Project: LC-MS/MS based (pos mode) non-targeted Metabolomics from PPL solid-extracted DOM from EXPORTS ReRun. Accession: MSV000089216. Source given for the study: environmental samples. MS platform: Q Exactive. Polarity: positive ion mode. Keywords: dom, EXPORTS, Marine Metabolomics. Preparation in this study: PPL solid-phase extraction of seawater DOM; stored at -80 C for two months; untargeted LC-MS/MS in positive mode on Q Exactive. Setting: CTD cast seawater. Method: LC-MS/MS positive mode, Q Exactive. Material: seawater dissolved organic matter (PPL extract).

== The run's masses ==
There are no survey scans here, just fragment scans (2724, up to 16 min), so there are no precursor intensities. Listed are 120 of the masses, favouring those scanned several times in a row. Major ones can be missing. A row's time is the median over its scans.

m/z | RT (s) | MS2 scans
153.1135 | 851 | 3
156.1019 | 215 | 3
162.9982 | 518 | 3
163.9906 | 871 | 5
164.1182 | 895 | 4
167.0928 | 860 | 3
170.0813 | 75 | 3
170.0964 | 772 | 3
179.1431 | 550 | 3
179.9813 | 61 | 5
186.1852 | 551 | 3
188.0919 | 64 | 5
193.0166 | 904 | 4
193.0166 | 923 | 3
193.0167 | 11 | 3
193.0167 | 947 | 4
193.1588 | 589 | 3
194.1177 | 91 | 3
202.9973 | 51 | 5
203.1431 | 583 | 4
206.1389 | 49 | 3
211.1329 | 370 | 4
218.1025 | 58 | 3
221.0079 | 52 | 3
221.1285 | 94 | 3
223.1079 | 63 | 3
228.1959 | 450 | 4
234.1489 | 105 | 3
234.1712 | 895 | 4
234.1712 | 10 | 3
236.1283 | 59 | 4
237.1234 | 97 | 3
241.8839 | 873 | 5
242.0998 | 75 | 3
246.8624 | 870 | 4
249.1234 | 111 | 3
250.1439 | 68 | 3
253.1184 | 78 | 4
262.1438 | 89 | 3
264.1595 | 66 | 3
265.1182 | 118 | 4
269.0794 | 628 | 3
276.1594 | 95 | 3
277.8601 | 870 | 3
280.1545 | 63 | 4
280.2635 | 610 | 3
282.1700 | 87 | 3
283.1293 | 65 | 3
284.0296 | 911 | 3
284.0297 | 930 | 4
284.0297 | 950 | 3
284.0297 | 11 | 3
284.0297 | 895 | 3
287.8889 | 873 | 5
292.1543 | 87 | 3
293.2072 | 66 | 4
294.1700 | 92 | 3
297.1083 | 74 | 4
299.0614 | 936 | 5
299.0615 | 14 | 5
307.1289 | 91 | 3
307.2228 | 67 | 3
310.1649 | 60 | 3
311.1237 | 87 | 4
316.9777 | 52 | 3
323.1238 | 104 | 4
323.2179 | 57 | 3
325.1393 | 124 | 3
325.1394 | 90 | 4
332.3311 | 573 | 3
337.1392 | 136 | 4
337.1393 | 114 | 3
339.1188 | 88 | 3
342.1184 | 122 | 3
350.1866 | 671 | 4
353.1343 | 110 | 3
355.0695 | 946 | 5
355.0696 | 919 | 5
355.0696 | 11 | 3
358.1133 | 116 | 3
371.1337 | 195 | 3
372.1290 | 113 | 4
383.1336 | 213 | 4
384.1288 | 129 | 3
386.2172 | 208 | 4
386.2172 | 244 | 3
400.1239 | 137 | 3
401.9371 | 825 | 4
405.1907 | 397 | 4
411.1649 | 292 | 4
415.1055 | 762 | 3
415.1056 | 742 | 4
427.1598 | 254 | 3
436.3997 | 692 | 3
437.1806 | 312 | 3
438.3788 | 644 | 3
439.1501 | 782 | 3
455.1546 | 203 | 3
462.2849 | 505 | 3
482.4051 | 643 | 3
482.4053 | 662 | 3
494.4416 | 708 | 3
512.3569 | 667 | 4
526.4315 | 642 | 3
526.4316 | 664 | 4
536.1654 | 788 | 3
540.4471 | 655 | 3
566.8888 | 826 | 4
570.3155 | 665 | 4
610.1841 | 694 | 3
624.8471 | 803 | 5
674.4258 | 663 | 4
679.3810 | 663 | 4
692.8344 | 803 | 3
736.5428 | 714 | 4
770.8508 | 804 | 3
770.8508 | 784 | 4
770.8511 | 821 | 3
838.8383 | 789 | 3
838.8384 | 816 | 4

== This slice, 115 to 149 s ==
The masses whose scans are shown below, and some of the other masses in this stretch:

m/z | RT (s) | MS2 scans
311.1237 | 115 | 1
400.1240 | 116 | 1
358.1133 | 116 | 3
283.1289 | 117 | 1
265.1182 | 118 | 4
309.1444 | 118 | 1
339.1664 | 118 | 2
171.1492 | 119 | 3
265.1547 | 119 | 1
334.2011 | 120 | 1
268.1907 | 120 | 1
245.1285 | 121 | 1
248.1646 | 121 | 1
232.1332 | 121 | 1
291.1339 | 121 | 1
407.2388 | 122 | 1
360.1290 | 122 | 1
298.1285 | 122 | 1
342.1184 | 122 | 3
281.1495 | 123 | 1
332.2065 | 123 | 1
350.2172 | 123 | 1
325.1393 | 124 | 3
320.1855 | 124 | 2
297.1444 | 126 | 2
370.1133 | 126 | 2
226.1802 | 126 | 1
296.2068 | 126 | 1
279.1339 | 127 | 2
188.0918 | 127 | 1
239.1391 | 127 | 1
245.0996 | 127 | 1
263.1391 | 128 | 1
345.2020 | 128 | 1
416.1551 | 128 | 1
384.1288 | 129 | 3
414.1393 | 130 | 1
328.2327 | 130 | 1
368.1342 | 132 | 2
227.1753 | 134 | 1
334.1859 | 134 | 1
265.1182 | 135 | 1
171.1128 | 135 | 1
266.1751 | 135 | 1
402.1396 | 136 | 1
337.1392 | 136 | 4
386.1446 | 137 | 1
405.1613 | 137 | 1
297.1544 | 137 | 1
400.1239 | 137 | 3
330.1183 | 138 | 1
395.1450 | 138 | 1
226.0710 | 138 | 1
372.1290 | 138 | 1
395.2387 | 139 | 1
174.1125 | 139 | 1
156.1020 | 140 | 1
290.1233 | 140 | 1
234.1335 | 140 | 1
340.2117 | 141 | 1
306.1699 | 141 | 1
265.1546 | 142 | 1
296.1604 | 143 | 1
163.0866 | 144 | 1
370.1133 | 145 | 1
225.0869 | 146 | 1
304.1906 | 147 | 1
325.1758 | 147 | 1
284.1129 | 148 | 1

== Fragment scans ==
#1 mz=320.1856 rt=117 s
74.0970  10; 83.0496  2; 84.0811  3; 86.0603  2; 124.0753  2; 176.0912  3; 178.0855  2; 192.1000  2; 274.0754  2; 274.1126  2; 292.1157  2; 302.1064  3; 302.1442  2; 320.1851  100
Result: Best ion formula, uncertain: C18H26NO4+.

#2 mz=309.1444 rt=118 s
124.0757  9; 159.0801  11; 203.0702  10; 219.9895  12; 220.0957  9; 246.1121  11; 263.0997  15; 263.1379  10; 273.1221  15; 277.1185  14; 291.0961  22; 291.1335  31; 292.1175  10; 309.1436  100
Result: Best ion formula, uncertain: C15H21N2O5+.

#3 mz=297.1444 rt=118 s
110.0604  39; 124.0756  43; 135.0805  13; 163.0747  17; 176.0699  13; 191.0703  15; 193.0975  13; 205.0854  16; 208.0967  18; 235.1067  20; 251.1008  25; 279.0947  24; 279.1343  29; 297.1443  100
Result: Best ion formula, uncertain: C14H21N2O5+. (p = 0.72).
Peak formulas, by exact mass: 110.0604: C6H8NO+; 124.0756: C7H10NO+; 135.0805: C9H11O+; 191.0703: C11H11O3+; 193.0975: C10H13N2O2+; 208.0967: C11H14NO3+; 279.1343: C14H19N2O4+; 297.1443: C14H21N2O5+ (precursor)

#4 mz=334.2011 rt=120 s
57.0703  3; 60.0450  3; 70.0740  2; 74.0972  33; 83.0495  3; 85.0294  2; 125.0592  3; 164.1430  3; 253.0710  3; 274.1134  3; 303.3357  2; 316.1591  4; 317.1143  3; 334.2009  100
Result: Best ion formula, uncertain: C19H28NO4+. (p = 0.71).
Peak formulas, by exact mass: 57.0703: C4H9+; 60.0450: C2H6NO+; 74.0972: C4H12N+; 83.0495: C5H7O+; 85.0294: C4H5O2+; 125.0592: C7H9O2+; 164.1430: C11H18N+; 334.2009: C19H28NO4+ (precursor)
Ranked candidates: CC(C)CN(C(=O)OC(C)(C)C)C1(C(=O)O)Cc2ccccc2C1 as [M+H]+: 4%; COC(=O)c1ccc2c(c1)CCC21CC1CC(=O)OC(C)(C)C as [M+NH4]+: 3%; COC(=O)c1ccc2c(c1)C1(CC2)CC1CC(=O)OC(C)(C)C as [M+NH4]+: 3%; not listed: 90%

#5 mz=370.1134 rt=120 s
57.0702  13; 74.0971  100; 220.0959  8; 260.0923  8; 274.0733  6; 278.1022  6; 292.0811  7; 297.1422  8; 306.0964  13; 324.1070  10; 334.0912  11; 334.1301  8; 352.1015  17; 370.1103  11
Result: Best ion formula, uncertain: C16H20NO9+. (p = 0.78).
Peak formulas, by exact mass: 57.0702: C4H9+; 74.0971: C4H12N+; 260.0923: C14H14NO4+; 278.1022: C14H16NO5+; 306.0964: C12H18O9+•; 370.1103: C16H20NO9+ (precursor)

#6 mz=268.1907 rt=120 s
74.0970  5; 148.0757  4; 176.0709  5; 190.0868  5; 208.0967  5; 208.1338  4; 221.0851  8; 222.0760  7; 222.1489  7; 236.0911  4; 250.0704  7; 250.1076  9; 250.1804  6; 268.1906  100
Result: Likely formula C15H25NO3 ([M+H]+, ion C15H26NO3+).

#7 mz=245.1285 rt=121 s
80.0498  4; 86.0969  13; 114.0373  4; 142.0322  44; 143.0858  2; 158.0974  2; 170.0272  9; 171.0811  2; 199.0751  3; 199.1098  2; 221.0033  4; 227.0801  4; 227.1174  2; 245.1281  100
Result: Best ion formula, uncertain: C14H17N2O2+.

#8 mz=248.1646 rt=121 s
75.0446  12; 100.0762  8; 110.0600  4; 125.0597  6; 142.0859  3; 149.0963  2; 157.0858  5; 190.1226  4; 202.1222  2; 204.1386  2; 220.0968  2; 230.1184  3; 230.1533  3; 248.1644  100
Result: Composition C15H22NO2+; not identified further. (p = 1.00).
Peak formulas, by exact mass: 75.0446: C3H7O2+; 100.0762: C5H10NO+; 110.0600: C6H8NO+; 125.0597: C7H9O2+; 142.0859: C7H12NO2+; 149.0963: C10H13O+; 190.1226: C12H16NO+; 202.1222: C13H16NO+; 204.1386: C13H18NO+; 248.1644: C15H22NO2+ (precursor)

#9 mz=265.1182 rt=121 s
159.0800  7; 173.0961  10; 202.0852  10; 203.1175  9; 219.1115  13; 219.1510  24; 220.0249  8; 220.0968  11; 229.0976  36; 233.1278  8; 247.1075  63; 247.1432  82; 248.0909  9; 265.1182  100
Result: Composition C13H17N2O4+; not identified further. A better scan would help confirm this.

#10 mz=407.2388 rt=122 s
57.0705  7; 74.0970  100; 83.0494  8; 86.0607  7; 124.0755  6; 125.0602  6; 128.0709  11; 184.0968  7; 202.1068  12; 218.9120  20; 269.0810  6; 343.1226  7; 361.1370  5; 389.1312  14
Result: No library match. Formula candidates: C18H35N2O8+ 0.23. Low-mass fragments fit 128.0709 C6H10NO2+, 125.0602 C7H9O2+, 124.0755 C7H10NO+, 86.0607 C4H8NO+, 83.0494 C5H7O+, 74.0970 C4H12N+, 57.0705 C4H9+.

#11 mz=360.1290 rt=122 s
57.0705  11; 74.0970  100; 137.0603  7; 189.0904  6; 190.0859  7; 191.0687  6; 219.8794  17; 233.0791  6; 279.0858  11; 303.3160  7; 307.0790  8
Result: Composition C15H22NO9+; not identified further. This ion alone may not settle the call. (p = 0.91).
Peak formulas, by exact mass: 57.0705: C4H9+; 74.0970: C4H12N+; 137.0603: C8H9O2+; 190.0859: C11H12NO2+

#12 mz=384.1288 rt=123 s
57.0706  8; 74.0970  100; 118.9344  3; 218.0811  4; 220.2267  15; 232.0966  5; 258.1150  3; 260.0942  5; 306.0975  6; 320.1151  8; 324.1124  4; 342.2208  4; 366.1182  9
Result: Best ion formula, uncertain: C17H22NO9+. A better scan would help confirm this. (p = 0.83).
Peak formulas, by exact mass: 57.0706: C4H9+; 74.0970: C4H12N+; 218.0811: C12H12NO3+; 232.0966: C13H14NO3+; 306.0975: C15H16NO6+; 366.1182: C17H20NO8+

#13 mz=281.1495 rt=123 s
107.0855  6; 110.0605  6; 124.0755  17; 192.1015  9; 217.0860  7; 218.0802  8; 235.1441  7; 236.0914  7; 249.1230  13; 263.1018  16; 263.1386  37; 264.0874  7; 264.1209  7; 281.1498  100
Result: Best ion formula, uncertain: C14H21N2O4+. (p = 0.82).
Peak formulas, by exact mass: 107.0855: C8H11+; 110.0605: C6H8NO+; 124.0755: C7H10NO+; 192.1015: C11H14NO2+; 217.0860: C13H13O3+; 235.1441: C13H19N2O2+; 236.0914: C12H14NO4+; 281.1498: C14H21N2O4+ (precursor)

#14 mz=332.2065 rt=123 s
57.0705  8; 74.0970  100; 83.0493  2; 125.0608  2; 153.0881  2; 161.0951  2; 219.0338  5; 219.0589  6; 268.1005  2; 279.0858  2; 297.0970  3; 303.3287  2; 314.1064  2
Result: Best ion formula, uncertain: C16H30NO6+. (p = 0.57).
Peak formulas, by exact mass: 57.0705: C4H9+; 74.0970: C4H12N+

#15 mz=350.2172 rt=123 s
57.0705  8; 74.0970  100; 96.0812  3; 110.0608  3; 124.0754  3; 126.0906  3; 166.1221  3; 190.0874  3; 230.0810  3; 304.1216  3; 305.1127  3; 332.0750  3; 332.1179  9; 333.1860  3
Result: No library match. Formula candidates: C16H32NO7+ 0.70. Low-mass fragments fit 74.0970 C4H12N+, 57.0705 C4H9+.

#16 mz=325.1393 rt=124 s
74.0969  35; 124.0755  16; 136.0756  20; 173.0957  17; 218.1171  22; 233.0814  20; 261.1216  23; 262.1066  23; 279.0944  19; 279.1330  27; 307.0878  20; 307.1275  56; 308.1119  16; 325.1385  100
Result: Composition C15H21N2O6+; not identified further. A better scan would help confirm this. (p = 0.95).
Peak formulas, by exact mass: 74.0969: C4H12N+; 124.0755: C7H10NO+; 136.0756: C8H10NO+; 173.0957: C12H13O+; 233.0814: C13H13O4+; 325.1385: C15H21N2O6+ (precursor)

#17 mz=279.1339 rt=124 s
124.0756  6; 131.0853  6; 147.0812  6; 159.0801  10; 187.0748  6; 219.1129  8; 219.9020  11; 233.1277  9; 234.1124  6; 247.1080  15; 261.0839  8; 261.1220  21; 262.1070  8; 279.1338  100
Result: Likely formula C14H18N2O4 ([M+H]+, ion C14H19N2O4+). A better scan would help confirm this. (p = 0.75).
Peak formulas, by exact mass: 124.0756: C7H10NO+; 131.0853: C10H11+; 147.0812: C10H11O+; 159.0801: C11H11O+; 219.1129: C12H15N2O2+; 234.1124: C13H16NO3+; 247.1080: C13H15N2O3+; 279.1338: C14H19N2O4+ (precursor)
Ranked candidates for C14H18N2O4 [M+H]+: alpha-ribazole, Cc1cc2ncn(C3OC(CO)C(O)C3O)c2cc1C: 10%; not listed: 90%

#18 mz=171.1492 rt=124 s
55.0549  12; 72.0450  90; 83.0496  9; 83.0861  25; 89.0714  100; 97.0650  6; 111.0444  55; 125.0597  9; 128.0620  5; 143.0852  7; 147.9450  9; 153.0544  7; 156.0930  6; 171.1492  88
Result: Likely formula C9H18N2O ([M+H]+, ion C9H19N2O+). A better scan would help confirm this. (p = 0.89).
Peak formulas, by exact mass: 55.0549: C4H7+; 72.0450: C3H6NO+; 83.0496: C5H7O+; 83.0861: C6H11+; 89.0714: C3H9N2O+; 97.0650: C6H9O+; 171.1492: C9H19N2O+ (precursor)
Ranked candidates for C9H18N2O [M+H]+: 3-Cyclohexyl-1,1-dimethylurea, CN(C)C(=O)NC1CCCCC1: 39%; not listed: 61%

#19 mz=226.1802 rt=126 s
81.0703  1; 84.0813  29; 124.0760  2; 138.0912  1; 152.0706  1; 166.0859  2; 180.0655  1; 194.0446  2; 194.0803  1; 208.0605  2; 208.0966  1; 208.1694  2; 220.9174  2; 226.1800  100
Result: Best ion formula, uncertain: C13H24NO2+. (p = 0.84).
Peak formulas, by exact mass: 81.0703: C6H9+; 84.0813: C5H10N+; 124.0760: C7H10NO+; 138.0912: C8H12NO+; 208.1694: C13H22NO+; 226.1800: C13H24NO2+ (precursor)

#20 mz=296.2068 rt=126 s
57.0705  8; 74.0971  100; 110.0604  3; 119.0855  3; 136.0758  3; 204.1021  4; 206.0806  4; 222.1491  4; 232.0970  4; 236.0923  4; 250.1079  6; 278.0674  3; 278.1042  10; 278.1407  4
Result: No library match. Formula candidates: C13H30NO6+ 0.55. Low-mass fragments fit 74.0971 C4H12N+, 57.0705 C4H9+.

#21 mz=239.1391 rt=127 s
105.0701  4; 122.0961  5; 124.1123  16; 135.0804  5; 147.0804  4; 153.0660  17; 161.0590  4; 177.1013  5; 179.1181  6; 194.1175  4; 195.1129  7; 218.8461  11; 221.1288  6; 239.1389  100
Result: Likely formula C12H18N2O3 ([M+H]+, ion C12H19N2O3+). (p = 0.75).
Peak formulas, by exact mass: 105.0701: C8H9+; 122.0961: C8H12N+; 124.1123: C8H14N+; 135.0804: C9H11O+; 147.0804: C10H11O+; 153.0660: C7H9N2O2+; 179.1181: C10H15N2O+; 194.1175: C11H16NO2+; 195.1129: C10H15N2O2+; 221.1288: C12H17N2O2+; 239.1389: C12H19N2O3+ (precursor)

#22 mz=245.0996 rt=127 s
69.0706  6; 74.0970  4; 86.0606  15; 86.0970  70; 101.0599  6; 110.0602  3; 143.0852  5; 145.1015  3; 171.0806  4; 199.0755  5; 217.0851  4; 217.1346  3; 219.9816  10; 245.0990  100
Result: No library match. No formula scored well. Low-mass fragments fit 101.0599 C5H9O2+, 86.0970 C5H12N+, 86.0606 C4H8NO+, 74.0970 C4H12N+, 69.0706 C5H9+. Often a marker: 86.0970 (leucine or isoleucine immonium); isomers are possible.

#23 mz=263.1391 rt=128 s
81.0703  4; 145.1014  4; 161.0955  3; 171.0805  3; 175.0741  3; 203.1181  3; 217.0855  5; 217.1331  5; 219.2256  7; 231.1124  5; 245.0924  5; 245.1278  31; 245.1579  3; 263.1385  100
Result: Likely formula C14H18N2O3 ([M+H]+, ion C14H19N2O3+).

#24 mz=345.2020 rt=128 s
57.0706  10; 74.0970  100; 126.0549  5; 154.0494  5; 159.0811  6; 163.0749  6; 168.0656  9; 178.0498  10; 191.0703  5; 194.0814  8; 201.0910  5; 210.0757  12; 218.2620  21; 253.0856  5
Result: Best ion formula, uncertain: C16H29N2O6+. (p = 0.54).
Peak formulas, by exact mass: 57.0706: C4H9+; 74.0970: C4H12N+; 126.0549: C6H8NO2+; 154.0494: C7H8NO3+; 159.0811: C11H11O+; 163.0749: C10H11O2+; 168.0656: C8H10NO3+; 178.0498: C9H8NO3+; 201.0910: C13H13O2+
Ranked candidates for C16H28N2O6 [M+H]+: CCCCNC(=O)OC1COC2C(OC(=O)NCCCC)COC12: 13%; butyl-[6-[butyl(carboxy)amino]-6-oxohexanoyl]carbamic acid, CCCCN(C(=O)O)C(=O)CCCCC(=O)N(CCCC)C(=O)O: 8%; not listed: 79%

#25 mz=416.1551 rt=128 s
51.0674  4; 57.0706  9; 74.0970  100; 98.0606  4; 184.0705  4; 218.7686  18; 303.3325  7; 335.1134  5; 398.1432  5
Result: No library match. Formula candidates: C18H26NO10+ 0.84. Assuming C18H26NO10+: fragment formulas: 335.1134 C17H19O7+, 74.0970 C4H12N+, 57.0706 C4H9+.

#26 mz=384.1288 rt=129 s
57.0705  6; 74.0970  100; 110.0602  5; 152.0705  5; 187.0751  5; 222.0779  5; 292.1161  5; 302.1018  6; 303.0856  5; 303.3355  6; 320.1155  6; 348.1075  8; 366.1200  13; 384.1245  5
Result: Best ion formula, uncertain: C17H22NO9+. A better scan would help confirm this. (p = 0.80).
Peak formulas, by exact mass: 57.0705: C4H9+; 74.0970: C4H12N+; 110.0602: C6H8NO+; 152.0705: C8H10NO2+; 187.0751: C12H11O2+; 366.1200: C17H20NO8+

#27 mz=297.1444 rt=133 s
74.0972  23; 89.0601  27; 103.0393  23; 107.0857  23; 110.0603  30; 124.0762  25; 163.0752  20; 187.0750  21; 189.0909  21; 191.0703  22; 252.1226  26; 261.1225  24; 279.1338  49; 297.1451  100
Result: Best ion formula, uncertain: C14H21N2O5+. (p = 0.57).
Peak formulas, by exact mass: 74.0972: C4H12N+; 89.0601: C4H9O2+; 103.0393: C4H7O3+; 107.0857: C8H11+; 110.0603: C6H8NO+; 124.0762: C7H10NO+; 163.0752: C10H11O2+; 187.0750: C12H11O2+; 189.0909: C12H13O2+; 191.0703: C11H11O3+; 279.1338: C14H19N2O4+; 297.1451: C14H21N2O5+ (precursor)

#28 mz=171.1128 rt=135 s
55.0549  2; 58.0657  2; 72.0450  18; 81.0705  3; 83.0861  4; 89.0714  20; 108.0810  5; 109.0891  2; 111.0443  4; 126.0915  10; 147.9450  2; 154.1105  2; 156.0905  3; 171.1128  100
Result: Composition C8H15N2O2+; not identified further. (p = 0.94).
Peak formulas, by exact mass: 55.0549: C4H7+; 58.0657: C3H8N+; 72.0450: C3H6NO+; 81.0705: C6H9+; 83.0861: C6H11+; 89.0714: C3H9N2O+; 108.0810: C7H10N+; 111.0443: C6H7O2+; 126.0915: C7H12NO+; 171.1128: C8H15N2O2+ (precursor)

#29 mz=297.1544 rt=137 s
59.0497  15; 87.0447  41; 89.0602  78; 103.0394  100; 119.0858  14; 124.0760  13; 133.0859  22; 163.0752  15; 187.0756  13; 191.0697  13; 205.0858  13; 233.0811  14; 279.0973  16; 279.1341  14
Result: Best ion formula, uncertain: C12H25O8+. (p = 0.81).
Peak formulas, by exact mass: 59.0497: C3H7O+; 87.0447: C4H7O2+; 89.0602: C4H9O2+; 103.0394: C4H7O3+; 119.0858: C9H11+; 133.0859: C6H13O3+; 163.0752: C10H11O2+

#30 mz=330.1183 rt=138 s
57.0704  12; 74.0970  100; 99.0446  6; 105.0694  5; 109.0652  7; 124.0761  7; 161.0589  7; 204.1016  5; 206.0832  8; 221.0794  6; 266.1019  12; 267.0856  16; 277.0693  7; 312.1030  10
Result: Composition C14H20NO8+; not identified further. This ion alone may not settle the call. (p = 0.95).
Peak formulas, by exact mass: 57.0704: C4H9+; 74.0970: C4H12N+; 99.0446: C5H7O2+; 105.0694: C8H9+; 109.0652: C7H9O+; 124.0761: C7H10NO+; 204.1016: C12H14NO2+

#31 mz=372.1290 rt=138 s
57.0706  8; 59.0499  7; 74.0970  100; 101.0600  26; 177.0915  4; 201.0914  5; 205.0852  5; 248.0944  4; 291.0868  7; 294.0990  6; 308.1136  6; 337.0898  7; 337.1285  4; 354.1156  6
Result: Best ion formula, uncertain: C16H22NO9+. (p = 0.68).
Peak formulas, by exact mass: 57.0706: C4H9+; 59.0499: C3H7O+; 74.0970: C4H12N+; 101.0600: C5H9O2+; 177.0915: C11H13O2+; 201.0914: C13H13O2+; 291.0868: C15H15O6+; 308.1136: C15H18NO6+

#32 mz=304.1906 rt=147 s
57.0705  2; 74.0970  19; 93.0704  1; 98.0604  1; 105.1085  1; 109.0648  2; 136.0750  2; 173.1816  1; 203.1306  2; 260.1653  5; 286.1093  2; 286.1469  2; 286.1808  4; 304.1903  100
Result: Composition C18H26NO3+; not identified further. (p = 0.98).
Peak formulas, by exact mass: 57.0705: C4H9+; 74.0970: C4H12N+; 93.0704: C7H9+; 98.0604: C5H8NO+; 109.0648: C7H9O+; 203.1306: C13H17NO+•; 260.1653: C16H22NO2+; 286.1808: C18H24NO2+; 304.1903: C18H26NO3+ (precursor)

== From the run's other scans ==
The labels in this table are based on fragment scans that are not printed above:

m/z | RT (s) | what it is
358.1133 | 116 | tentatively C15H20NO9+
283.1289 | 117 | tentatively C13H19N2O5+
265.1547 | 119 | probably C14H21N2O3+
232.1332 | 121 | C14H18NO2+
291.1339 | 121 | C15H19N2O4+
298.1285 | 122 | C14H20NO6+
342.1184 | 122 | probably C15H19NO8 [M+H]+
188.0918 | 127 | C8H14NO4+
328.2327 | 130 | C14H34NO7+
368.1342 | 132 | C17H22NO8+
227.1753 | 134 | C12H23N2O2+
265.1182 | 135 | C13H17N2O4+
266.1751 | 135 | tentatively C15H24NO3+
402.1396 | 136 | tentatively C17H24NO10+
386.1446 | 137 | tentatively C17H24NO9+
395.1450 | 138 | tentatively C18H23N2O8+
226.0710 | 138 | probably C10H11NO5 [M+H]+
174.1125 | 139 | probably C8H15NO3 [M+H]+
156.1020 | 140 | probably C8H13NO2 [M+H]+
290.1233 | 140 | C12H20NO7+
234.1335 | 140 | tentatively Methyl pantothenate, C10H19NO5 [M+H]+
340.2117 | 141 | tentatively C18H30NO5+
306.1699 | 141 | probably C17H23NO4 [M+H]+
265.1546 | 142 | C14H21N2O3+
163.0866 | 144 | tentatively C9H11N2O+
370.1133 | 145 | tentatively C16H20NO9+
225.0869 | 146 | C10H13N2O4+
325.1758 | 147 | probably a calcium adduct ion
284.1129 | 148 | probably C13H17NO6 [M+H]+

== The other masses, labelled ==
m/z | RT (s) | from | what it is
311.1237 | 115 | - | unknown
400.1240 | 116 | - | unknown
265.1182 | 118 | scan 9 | probably C13H17N2O4+
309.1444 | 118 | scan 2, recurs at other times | tentatively C15H21N2O5+ (perhaps background, or a peak's tail)
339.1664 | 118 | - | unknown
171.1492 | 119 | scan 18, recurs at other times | probably C9H18N2O [M+H]+ (perhaps background, or a peak's tail)
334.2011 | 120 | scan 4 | tentatively C19H28NO4+
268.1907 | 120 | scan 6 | probably C15H25NO3 [M+H]+
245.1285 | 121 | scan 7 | tentatively C14H17N2O2+
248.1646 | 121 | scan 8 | C15H22NO2+
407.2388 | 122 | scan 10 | unknown
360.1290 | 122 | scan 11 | probably C15H22NO9+
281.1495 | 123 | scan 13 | tentatively C14H21N2O4+
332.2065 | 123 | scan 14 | tentatively C16H30NO6+
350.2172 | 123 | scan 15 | unknown
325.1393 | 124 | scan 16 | probably C15H21N2O6+
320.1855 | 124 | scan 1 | tentatively C18H26NO4+
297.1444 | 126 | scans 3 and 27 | tentatively C14H21N2O5+
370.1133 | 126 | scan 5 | tentatively C16H20NO9+
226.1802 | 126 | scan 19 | tentatively C13H24NO2+
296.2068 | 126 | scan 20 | unknown
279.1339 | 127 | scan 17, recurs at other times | probably C14H18N2O4 [M+H]+ (perhaps background, or a peak's tail)
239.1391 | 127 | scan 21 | probably C12H18N2O3 [M+H]+
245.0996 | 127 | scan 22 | unknown
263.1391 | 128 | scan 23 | probably C14H18N2O3 [M+H]+
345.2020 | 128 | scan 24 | tentatively C16H29N2O6+
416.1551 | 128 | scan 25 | unknown
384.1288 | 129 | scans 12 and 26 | tentatively C17H22NO9+
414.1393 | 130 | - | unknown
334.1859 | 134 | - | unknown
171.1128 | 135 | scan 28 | C8H15N2O2+
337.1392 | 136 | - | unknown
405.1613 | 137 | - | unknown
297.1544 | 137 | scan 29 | tentatively C12H25O8+
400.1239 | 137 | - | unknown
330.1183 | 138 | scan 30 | probably C14H20NO8+
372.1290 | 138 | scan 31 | tentatively C16H22NO9+
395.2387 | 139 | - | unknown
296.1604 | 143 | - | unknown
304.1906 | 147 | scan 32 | C18H26NO3+